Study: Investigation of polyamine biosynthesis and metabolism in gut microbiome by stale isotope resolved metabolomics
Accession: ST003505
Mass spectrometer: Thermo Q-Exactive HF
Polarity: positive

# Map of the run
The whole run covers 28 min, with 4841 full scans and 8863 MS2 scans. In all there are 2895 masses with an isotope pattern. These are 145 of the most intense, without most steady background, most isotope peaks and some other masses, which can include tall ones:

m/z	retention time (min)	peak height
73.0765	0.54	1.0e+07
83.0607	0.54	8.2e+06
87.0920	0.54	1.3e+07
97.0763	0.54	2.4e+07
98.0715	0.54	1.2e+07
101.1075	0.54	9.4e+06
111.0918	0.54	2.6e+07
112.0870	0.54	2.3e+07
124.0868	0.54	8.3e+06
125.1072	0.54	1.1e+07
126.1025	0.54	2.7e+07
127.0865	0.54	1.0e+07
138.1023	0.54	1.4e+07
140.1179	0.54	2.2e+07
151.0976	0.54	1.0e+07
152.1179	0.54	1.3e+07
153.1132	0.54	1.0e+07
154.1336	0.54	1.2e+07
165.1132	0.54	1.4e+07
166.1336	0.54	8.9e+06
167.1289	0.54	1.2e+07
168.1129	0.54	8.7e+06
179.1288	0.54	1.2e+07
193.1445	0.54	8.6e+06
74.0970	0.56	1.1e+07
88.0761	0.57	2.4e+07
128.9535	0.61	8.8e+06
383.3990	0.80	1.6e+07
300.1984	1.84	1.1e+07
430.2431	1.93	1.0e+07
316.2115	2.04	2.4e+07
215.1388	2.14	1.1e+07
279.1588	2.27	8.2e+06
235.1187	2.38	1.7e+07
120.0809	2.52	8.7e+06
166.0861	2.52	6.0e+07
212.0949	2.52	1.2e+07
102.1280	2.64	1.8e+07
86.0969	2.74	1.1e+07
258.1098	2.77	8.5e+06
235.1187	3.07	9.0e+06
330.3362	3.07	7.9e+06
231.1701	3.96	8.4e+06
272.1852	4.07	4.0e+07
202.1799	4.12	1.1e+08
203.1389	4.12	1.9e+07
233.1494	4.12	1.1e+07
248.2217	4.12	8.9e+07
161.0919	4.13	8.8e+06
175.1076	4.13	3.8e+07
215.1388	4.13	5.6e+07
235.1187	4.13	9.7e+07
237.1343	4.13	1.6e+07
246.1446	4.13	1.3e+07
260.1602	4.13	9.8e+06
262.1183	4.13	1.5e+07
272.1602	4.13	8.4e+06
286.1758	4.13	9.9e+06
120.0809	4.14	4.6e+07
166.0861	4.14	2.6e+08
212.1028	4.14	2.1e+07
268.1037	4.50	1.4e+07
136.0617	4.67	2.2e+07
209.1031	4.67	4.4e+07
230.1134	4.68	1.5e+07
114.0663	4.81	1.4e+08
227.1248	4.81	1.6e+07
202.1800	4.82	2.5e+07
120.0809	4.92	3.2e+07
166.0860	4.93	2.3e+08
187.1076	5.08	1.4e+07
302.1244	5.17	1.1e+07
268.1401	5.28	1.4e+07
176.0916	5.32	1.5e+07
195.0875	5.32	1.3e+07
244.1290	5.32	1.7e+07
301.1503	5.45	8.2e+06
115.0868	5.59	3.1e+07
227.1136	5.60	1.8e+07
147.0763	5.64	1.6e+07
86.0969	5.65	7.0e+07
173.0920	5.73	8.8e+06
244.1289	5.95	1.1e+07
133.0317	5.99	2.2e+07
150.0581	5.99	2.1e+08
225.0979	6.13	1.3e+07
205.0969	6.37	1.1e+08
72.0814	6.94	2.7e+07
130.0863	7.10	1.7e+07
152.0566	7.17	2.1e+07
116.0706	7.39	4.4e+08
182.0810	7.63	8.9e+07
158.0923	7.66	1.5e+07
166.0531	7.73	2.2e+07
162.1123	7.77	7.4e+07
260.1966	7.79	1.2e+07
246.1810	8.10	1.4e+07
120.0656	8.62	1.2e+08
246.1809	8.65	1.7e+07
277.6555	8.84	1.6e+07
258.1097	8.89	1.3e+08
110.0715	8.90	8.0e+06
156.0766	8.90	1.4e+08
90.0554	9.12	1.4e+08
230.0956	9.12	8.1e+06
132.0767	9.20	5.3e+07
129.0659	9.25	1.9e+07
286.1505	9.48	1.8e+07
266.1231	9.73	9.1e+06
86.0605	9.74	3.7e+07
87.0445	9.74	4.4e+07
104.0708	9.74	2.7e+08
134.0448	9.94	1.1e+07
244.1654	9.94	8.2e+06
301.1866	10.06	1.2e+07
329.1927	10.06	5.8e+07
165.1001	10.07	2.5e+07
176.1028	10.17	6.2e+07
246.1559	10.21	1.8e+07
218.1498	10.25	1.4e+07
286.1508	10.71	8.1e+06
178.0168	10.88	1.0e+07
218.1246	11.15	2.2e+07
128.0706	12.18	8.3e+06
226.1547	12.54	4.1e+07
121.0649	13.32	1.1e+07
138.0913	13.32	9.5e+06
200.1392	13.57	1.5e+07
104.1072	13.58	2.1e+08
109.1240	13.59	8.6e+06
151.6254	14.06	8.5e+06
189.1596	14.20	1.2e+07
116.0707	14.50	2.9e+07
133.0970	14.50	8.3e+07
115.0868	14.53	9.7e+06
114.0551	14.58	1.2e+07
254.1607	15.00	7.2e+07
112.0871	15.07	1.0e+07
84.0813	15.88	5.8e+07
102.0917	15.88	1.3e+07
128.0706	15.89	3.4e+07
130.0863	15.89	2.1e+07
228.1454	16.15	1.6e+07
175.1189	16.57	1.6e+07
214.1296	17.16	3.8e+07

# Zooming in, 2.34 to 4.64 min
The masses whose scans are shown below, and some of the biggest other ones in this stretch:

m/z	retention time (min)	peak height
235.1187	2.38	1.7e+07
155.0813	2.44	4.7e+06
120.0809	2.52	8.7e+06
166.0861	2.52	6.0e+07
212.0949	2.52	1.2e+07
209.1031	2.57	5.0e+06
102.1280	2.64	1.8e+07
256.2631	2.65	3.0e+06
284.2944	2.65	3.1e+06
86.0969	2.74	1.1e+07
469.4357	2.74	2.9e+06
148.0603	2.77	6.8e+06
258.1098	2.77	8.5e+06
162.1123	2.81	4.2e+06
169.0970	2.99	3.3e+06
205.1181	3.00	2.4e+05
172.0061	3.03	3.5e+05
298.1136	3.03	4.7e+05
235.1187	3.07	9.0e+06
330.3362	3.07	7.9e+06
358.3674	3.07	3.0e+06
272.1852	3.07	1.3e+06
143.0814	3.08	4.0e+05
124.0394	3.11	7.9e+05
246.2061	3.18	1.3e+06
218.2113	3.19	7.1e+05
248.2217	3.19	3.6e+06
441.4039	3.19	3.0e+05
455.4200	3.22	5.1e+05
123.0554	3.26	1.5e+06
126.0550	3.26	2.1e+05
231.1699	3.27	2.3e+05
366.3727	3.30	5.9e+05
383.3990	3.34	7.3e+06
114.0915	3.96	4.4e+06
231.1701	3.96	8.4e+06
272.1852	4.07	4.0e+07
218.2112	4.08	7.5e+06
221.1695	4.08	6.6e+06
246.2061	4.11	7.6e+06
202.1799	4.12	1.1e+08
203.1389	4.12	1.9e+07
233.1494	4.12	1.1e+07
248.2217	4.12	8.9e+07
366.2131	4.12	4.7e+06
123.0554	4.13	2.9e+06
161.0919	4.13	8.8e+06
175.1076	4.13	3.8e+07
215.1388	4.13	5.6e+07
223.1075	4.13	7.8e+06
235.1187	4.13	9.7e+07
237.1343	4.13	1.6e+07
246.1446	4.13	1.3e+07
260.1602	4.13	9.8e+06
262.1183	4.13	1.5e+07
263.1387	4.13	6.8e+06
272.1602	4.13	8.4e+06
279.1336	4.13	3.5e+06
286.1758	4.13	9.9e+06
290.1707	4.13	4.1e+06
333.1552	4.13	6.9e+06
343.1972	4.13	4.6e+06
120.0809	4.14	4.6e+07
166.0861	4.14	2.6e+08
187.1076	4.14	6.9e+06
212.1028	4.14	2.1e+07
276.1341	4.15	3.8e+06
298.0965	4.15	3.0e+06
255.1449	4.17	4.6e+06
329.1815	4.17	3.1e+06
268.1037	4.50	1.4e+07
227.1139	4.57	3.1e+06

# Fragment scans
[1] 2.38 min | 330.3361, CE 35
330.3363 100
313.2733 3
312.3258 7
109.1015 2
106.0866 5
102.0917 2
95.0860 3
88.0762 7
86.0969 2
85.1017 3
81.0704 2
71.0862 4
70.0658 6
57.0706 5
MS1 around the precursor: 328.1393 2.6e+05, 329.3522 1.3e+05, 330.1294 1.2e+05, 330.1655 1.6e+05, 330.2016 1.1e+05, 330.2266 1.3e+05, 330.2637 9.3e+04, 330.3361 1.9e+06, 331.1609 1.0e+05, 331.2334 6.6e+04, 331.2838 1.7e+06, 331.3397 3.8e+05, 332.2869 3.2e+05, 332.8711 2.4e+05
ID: Composition C20H44NO2+; not identified further. (p = 1.00)

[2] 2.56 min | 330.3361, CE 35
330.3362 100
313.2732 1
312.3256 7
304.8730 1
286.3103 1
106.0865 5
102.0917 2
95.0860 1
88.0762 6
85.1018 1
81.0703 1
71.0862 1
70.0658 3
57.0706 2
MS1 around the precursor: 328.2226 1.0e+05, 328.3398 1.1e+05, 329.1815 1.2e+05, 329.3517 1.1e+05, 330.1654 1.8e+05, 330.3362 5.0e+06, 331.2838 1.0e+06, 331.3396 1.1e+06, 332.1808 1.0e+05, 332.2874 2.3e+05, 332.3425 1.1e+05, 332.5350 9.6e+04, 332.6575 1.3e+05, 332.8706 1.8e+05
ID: Fragments: 71.0862 C5H11+, 57.0706 C4H9+. Composition C20H44NO2+; not identified further. (p = 1.00)

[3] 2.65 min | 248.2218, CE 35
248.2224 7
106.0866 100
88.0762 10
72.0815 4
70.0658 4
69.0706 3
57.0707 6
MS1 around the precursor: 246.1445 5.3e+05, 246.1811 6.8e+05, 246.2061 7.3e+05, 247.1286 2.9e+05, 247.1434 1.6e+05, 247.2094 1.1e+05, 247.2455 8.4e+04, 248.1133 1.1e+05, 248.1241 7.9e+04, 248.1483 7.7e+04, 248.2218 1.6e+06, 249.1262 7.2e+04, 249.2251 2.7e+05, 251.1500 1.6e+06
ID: Assigned product ions: 106.0866 C4H12NO2+, 88.0762 C4H10NO+, 57.0707 C4H9+. Composition C13H30NO3+; not identified further. (p = 0.99) Likely class: Organonitrogen compounds.

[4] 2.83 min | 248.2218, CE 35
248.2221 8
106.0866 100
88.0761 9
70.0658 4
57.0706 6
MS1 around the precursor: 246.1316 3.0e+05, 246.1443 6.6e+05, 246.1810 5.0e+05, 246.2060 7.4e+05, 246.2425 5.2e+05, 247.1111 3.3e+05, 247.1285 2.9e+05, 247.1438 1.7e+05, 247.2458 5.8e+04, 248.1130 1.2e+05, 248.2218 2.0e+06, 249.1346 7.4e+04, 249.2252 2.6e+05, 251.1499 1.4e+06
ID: Composition C13H30NO3+; not identified further. (p = 0.99)

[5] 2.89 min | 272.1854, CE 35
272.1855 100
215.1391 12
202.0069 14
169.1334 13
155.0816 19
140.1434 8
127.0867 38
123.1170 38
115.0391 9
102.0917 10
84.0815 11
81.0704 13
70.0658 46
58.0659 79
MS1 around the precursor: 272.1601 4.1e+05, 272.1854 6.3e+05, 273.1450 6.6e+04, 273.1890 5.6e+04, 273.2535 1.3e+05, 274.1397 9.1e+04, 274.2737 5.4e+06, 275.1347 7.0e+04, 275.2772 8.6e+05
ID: C14H26NO4+; most likely C14H25NO4 as [M+H]+. No structure assigned. (p = 0.96).
Structure candidates for C14H25NO4 [M+H]+, most likely first: CC1(C)CC(OC(=O)CCCC(=O)O)CC(C)(C)N1 0.41; COC(=O)CCC(=O)OC1CC(C)(C)NC(C)(C)C1 0.22; CC(CC(=O)OC1CC(C)(C)NC(C)(C)C1)C(=O)O 0.06; not listed 0.31

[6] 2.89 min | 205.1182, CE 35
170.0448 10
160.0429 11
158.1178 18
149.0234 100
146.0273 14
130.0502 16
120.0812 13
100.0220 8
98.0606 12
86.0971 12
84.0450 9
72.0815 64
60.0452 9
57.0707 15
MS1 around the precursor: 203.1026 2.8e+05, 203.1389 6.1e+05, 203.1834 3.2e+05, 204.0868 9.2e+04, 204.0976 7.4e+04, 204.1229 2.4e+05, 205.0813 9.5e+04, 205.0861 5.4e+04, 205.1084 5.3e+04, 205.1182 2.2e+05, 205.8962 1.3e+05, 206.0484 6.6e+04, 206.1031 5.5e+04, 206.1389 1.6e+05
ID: C8H17N2O4+; most likely C8H16N2O4 as [M+H]+. No structure assigned. The spectrum may be mixed.

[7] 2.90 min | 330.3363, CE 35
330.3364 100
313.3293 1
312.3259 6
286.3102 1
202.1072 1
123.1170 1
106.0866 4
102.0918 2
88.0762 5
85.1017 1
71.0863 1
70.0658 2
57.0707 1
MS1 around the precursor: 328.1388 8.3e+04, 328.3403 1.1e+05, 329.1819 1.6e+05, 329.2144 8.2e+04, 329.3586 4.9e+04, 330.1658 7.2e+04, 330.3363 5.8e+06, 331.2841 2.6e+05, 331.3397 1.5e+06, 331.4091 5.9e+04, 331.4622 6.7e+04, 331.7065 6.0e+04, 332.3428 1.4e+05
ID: Peaks explained: 312.3259 C20H42NO+, 106.0866 C4H12NO2+, 88.0762 C4H10NO+. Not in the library, but it fragments like Lauryldiethanolamine (CCCCCCCCCCCCN(CCO)CCO) offset by +56.0626 = +C4H8. (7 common, 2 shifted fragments) Formula C20H43NO2, [M+H]+. Likely change: C4H8 more (longer chain). The scaffold is a hypothesis.

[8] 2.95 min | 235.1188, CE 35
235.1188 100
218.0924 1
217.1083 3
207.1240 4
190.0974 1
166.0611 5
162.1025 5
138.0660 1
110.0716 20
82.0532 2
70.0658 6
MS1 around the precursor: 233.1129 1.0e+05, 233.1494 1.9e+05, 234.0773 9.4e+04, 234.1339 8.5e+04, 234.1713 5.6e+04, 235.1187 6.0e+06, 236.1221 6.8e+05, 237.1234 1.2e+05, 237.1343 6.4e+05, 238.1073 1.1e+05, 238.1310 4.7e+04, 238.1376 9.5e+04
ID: C11H14N4O2, seen as [M+H]+. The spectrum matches Cyclo(his-pro), O=C1NC(Cc2cnc[nH]2)C(=O)N2CCCC12 (MSI level 2). Compound class: Organic acids and derivatives / Carboxylic acids and derivatives.

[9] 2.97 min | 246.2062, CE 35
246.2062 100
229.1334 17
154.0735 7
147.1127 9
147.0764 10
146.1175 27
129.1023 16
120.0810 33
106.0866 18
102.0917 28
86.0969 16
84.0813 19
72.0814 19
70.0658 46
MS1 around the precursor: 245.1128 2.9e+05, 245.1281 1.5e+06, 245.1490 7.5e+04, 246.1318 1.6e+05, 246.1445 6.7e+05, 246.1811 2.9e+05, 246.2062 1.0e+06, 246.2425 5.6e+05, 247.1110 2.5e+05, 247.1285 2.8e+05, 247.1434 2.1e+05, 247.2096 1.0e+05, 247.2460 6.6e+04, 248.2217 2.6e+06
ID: Fragments: 146.1175 C7H16NO2+, 120.0810 C8H10N+, 102.0917 C5H12NO+, 70.0658 C4H8N+. Composition C13H28NO3+; not identified further. (p = 0.99)

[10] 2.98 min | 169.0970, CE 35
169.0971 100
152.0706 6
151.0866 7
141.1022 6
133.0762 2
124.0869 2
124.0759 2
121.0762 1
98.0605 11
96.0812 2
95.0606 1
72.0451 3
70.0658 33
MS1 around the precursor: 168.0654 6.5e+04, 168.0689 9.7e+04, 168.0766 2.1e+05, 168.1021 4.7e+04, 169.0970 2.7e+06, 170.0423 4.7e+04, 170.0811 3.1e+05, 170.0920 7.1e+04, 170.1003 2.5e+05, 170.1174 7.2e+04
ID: Fragments: 151.0866 C8H11N2O+, 98.0605 C5H8NO+, 70.0658 C4H8N+. Composition C8H13N2O2+; not identified further. (p = 1.00)

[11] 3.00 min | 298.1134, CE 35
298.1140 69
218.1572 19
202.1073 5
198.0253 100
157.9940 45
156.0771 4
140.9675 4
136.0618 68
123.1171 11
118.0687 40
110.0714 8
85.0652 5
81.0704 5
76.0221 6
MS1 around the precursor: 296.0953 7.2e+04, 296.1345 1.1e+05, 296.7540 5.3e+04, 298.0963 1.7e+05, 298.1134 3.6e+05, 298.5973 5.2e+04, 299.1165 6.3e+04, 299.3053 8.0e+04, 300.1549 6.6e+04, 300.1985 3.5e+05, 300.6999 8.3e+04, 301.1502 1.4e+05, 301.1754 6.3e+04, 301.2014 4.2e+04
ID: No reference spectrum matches. No formula scored well. Losses from the precursor: SO3 to 218.1572, C6H10O5 to 136.0618. Fragments with one fitting formula: 136.0618 C5H6N5+, 110.0714 C5H8N3+, 85.0652 C5H9O+, 81.0704 C6H9+. Often a marker: 136.0618 (protonated adenine); isomers are possible.

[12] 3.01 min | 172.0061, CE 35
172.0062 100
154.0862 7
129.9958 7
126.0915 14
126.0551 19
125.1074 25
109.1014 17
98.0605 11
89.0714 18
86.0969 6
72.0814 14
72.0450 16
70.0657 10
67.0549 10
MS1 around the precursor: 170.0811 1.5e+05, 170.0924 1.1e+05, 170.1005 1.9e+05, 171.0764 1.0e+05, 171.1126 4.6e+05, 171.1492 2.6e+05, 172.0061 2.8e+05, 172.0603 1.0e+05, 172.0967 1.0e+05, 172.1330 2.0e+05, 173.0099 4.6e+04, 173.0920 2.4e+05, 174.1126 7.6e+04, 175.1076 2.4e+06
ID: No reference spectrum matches. No formula scored well. The spectrum may be mixed.

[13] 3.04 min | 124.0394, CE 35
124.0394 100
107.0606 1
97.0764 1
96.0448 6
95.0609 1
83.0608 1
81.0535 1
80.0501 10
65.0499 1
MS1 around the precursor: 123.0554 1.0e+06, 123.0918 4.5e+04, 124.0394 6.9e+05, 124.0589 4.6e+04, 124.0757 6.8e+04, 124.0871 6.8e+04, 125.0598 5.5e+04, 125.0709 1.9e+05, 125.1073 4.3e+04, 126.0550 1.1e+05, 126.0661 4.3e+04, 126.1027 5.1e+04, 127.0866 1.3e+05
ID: [M+H]+ of C6H5NO2; best candidate, uncertain: nicotinic acid, O=C(O)c1cccnc1. (p = 0.63). Likely class: Pyridines and derivatives. A better scan would help confirm this.
Structure candidates for C6H5NO2 [M+H]+, most likely first: nicotinic acid, O=C(O)c1cccnc1 0.63; Isonicotinic acid, O=C(O)c1ccncc1 0.15; 1H-azepine-2,5-dione, O=c1cc[nH]c(=O)cc1 0.03; not listed 0.19

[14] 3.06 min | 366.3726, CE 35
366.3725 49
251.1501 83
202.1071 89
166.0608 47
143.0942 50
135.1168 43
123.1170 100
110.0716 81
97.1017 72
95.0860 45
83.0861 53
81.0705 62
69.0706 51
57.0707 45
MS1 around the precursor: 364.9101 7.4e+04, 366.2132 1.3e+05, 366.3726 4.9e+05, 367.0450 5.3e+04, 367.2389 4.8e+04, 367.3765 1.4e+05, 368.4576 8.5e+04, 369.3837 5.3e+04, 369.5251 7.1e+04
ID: Tentatively the lipid FA 24:1 amide (C24H47NO, [M+H]+). (p = 0.59)

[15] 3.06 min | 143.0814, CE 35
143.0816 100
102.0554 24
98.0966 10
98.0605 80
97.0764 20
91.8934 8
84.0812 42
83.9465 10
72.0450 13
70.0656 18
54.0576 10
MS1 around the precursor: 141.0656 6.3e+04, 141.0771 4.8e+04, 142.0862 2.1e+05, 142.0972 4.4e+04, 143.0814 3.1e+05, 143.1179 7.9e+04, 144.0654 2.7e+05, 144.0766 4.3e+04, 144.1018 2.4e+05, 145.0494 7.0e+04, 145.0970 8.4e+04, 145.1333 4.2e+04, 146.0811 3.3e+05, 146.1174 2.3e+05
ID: Composition C6H11N2O2+; not identified further. (p = 1.00)

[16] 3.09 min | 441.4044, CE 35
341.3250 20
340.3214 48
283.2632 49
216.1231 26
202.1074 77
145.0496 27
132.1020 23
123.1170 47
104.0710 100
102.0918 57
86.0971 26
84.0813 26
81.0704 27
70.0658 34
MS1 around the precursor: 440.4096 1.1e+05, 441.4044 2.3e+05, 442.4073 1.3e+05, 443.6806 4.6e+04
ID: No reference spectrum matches. No formula scored well. Fragments with one fitting formula: 123.1170 C9H15+, 104.0710 C4H10NO2+, 102.0918 C5H12NO+, 81.0704 C6H9+, 70.0658 C4H8N+. Often a marker: 70.0658 (proline immonium); isomers are possible.

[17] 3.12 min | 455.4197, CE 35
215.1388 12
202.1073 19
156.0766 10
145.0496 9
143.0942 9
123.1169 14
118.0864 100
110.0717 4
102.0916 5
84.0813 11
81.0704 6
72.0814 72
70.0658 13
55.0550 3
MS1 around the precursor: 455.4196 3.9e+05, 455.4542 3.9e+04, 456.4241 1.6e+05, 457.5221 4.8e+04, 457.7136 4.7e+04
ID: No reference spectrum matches. Candidate ion formulas, none certain: C27H55N2O3+ 0.63. If right, neutral C27H54N2O3, [M+H]+. Fragments with one fitting formula: 123.1169 C9H15+, 118.0864 C5H12NO2+, 84.0813 C5H10N+, 72.0814 C4H10N+, 70.0658 C4H8N+.

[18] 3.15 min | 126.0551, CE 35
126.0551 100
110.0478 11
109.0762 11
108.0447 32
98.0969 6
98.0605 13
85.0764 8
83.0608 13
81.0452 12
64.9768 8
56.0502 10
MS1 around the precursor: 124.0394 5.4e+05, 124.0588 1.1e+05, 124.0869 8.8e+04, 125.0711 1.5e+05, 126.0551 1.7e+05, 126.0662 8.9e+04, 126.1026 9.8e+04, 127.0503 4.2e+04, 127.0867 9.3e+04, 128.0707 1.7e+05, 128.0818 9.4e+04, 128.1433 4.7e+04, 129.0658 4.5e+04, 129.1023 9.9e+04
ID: Ion formula probably C6H8NO2+. A better scan would help confirm this. The spectrum may be mixed.

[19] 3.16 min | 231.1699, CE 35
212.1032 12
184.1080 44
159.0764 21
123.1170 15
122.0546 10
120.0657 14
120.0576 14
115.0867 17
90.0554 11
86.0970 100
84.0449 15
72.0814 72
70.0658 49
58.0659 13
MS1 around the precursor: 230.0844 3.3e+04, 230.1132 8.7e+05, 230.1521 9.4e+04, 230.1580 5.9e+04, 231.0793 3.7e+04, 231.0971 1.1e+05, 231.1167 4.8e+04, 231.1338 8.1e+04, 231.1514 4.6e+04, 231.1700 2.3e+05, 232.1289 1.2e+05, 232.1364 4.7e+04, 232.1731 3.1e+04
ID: Composition C11H23N2O3+; not identified further. (p = 0.90).
Structure candidates for C11H22N2O3 [M+H]+, most likely first: Valylleucine, CC(C)CC(NC(=O)C(N)C(C)C)C(=O)O 0.14; Leucylvaline, CC(C)CC(N)C(=O)NC(C(=O)O)C(C)C 0.05; H-Ile-Val-OH, CCC(C)C(N)C(=O)NC(C(=O)O)C(C)C 0.03; not listed 0.78

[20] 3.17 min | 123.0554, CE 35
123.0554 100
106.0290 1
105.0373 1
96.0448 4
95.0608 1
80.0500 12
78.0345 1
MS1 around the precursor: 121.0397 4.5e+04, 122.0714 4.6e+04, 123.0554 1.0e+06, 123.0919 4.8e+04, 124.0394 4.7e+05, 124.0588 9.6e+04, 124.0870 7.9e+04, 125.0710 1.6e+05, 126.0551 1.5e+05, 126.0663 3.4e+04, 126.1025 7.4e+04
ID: [M+H]+ of C6H6N2O; probably Nicotinamide, NC(=O)c1cccnc1 or a near isomer. (p = 0.72). Likely class: Pyridines and derivatives.
Structure candidates for C6H6N2O [M+H]+, most likely first: Nicotinamide, NC(=O)c1cccnc1 0.44; not listed 0.56

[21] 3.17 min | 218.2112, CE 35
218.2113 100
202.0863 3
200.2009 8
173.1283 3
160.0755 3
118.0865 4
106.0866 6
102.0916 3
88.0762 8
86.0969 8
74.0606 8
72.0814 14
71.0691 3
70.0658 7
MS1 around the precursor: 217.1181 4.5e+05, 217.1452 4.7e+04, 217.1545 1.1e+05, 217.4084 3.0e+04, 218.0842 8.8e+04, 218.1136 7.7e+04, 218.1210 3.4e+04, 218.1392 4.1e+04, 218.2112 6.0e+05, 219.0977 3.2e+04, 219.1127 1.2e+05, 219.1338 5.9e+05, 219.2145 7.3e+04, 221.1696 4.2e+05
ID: Composition C12H28NO2+; not identified further. (p = 0.99)

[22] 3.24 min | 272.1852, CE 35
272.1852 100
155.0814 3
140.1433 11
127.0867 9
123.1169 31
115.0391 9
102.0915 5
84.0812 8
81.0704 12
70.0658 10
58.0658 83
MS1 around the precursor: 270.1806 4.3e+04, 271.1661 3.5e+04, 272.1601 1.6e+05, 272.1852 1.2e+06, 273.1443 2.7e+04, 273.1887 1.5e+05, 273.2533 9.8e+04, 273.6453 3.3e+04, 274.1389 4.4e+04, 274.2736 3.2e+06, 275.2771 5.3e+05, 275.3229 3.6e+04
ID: Peaks explained: 123.1169 C9H15+, 81.0704 C6H9+, 58.0658 C3H8N+. C14H26NO4+; most likely C14H25NO4 as [M+H]+. No structure assigned. (p = 0.97).
Structure candidates for C14H25NO4 [M+H]+, most likely first: CC1(C)CC(OC(=O)CCCC(=O)O)CC(C)(C)N1 0.41; COC(=O)CCC(=O)OC1CC(C)(C)NC(C)(C)C1 0.22; CC(CC(=O)OC1CC(C)(C)NC(C)(C)C1)C(=O)O 0.06; not listed 0.31

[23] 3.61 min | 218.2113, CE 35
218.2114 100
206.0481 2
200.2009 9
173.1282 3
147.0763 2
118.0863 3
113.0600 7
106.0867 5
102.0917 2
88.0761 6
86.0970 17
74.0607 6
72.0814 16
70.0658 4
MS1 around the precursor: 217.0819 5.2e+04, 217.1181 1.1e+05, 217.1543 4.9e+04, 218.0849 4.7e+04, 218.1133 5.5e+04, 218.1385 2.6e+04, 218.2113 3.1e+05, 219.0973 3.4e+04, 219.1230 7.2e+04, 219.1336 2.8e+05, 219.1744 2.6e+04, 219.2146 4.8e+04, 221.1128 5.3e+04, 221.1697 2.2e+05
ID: C12H28NO2+; most likely C12H27NO2 as [M+H]+. No structure assigned. (p = 0.74).
Structure candidates, most likely first: 2-[2-hydroxyethyl(octyl)amino]ethanol, CCCCCCCCN(CCO)CCO as [M+H]+ 0.11; Dodecanoic acid, CCCCCCCCCCCC(=O)O as [M+NH4]+ 0.05; not listed 0.84

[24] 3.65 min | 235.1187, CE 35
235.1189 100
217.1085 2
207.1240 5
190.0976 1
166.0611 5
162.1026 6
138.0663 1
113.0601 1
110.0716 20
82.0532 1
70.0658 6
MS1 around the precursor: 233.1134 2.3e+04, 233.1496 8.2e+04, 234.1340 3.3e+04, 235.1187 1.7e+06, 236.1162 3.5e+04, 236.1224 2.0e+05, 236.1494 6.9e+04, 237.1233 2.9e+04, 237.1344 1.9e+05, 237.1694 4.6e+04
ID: Cyclo(his-pro), C11H14N4O2, [M+H]+, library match (level 2). SMILES C1CCC2C(=O)NC(Cc3cnc[nH]3)C(=O)N12. (Organic acids and derivatives > Carboxylic acids and derivatives)

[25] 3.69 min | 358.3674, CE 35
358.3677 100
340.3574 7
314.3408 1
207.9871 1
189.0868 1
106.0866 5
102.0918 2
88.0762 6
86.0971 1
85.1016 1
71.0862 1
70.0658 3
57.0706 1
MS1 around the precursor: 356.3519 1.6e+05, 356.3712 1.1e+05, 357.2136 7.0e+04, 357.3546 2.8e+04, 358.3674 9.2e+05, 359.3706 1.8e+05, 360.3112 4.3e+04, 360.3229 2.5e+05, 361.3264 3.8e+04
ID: Fragments: 340.3574 C22H46NO+, 88.0762 C4H10NO+. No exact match. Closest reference: Lauryldiethanolamine, CCCCCCCCCCCCN(CCO)CCO ([M+H]+ 274.2741), shifted by +84.0939 (+C6H12). (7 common, 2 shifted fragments) Ion C22H48NO2+, neutral C22H47NO2. Reads as C6H12 more (longer chain). Treat the relationship as a lead only.

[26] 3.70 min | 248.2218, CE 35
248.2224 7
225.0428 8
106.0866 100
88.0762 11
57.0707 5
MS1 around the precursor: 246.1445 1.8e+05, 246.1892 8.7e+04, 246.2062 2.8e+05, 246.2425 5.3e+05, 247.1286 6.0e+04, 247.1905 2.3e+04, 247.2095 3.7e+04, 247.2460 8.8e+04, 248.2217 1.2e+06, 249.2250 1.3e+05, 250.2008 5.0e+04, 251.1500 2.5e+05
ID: Composition C13H30NO3+; not identified further. (p = 0.99) Likely class: Organonitrogen compounds.

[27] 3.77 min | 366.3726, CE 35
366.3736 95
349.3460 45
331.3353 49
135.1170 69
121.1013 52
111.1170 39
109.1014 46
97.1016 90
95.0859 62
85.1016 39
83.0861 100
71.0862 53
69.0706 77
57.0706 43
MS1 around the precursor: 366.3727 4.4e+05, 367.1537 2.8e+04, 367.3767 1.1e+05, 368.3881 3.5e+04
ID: Assigned ions: 97.1016 C7H13+, 83.0861 C6H11+, 69.0706 C5H9+. C24H48NO+; most likely C24H47NO as [M+H]+. No structure assigned. (p = 0.92)

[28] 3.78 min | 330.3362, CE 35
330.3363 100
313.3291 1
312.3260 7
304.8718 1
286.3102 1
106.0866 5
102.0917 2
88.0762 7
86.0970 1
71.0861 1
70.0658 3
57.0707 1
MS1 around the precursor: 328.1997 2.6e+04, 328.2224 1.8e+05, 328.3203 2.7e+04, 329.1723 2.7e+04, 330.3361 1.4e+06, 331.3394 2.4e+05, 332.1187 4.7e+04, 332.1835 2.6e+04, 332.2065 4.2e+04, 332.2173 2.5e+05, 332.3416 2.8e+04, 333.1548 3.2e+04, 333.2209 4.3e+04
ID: Level 3: related to the [M+H]+ ion of Lauryldiethanolamine, CCCCCCCCCCCCN(CCO)CCO, with +C4H8 (+56.0626 Da). 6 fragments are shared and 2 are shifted. So [M+H]+ of C20H43NO2. Probably C4H8 more (longer chain); the site is not known. The scaffold is a hypothesis.

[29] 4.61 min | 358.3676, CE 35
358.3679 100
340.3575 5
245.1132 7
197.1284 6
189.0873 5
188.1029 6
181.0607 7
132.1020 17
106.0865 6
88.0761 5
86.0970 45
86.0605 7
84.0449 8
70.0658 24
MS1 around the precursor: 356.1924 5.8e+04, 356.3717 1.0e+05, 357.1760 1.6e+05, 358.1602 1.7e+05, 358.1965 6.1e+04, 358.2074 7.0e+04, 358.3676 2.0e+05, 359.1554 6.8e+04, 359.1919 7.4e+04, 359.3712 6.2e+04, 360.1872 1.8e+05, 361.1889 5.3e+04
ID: Ion formula probably C22H48NO2+. (p = 0.86) The spectrum may be mixed.

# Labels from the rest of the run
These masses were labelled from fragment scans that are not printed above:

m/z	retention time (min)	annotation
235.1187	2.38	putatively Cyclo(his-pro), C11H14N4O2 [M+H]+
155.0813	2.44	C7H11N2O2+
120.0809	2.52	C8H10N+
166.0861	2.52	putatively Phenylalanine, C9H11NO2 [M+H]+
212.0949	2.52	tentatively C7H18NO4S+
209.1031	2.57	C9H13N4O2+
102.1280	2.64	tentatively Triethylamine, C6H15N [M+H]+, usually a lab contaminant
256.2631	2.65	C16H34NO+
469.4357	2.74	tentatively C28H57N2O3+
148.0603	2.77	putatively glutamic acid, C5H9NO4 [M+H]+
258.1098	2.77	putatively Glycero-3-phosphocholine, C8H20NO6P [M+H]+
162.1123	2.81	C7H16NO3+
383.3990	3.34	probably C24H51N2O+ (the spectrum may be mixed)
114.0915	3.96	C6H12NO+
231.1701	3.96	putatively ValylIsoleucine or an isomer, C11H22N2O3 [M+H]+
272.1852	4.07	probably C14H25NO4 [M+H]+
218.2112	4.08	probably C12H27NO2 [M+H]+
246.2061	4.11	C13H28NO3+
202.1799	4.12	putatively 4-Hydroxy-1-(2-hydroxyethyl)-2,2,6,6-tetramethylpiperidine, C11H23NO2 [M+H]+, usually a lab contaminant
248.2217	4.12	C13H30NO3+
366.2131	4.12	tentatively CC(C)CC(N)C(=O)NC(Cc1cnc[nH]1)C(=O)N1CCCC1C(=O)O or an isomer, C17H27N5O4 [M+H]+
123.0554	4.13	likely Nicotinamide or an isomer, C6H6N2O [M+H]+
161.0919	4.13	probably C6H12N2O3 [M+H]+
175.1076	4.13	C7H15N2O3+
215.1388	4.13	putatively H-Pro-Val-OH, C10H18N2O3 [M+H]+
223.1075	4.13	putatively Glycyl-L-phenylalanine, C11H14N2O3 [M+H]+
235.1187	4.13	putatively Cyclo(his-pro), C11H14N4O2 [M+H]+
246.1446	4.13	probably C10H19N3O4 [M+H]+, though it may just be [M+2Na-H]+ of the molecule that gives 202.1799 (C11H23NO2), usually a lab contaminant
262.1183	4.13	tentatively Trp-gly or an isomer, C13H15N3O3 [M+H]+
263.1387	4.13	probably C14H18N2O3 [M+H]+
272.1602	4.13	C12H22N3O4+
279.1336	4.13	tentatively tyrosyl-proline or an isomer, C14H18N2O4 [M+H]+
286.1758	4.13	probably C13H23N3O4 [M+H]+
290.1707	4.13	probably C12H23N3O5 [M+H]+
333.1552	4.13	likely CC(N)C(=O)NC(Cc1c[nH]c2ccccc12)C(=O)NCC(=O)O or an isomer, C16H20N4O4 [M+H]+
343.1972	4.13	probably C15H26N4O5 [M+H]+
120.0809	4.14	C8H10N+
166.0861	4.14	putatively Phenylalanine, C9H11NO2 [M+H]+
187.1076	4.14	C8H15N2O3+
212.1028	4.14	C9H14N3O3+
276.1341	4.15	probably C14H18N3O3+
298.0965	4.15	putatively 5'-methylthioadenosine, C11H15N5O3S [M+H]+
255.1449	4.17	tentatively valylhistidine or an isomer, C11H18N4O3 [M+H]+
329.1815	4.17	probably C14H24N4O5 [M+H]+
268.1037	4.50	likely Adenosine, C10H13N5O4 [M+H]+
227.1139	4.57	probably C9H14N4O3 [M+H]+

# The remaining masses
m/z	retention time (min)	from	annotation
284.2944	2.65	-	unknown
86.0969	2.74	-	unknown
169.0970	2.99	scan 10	C8H13N2O2+
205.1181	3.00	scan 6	probably C8H16N2O4 [M+H]+ (the spectrum may be mixed)
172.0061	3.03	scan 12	unknown
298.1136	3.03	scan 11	unknown
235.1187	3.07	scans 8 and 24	putatively Cyclo(his-pro), C11H14N4O2 [M+H]+
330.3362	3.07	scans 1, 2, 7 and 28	probably C20H43NO2 [M+H]+
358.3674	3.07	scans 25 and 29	probably C22H47NO2 [M+H]+
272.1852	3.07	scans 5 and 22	probably C14H25NO4 [M+H]+
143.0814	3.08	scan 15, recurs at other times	C6H11N2O2+ (perhaps background, or a peak's tail)
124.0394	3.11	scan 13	tentatively nicotinic acid, C6H5NO2 [M+H]+
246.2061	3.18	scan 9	C13H28NO3+
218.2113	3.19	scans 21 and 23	probably C12H27NO2 [M+H]+
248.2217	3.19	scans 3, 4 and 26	C13H30NO3+
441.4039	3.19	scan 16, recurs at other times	unknown (perhaps background, or a peak's tail)
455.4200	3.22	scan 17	unknown
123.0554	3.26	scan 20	likely Nicotinamide or an isomer, C6H6N2O [M+H]+
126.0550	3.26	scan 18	tentatively C6H8NO2+ (the spectrum may be mixed)
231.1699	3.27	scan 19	C11H23N2O3+
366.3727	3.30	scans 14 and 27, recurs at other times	tentatively FA 24:1 amide, C24H47NO [M+H]+, usually a lab contaminant (perhaps background, or a peak's tail)
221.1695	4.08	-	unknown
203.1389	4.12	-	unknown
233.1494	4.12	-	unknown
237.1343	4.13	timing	probably [M+H-H2O]+ of the molecule that gives 255.1449 (tentatively valylhistidine or an isomer)
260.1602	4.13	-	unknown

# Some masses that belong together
- At 4.17 min, 2 masses probably come from one molecule, tentatively valylhistidine or an isomer (C11H18N4O3): 255.1449 [M+H]+ and 237.1343 [M+H-H2O]+.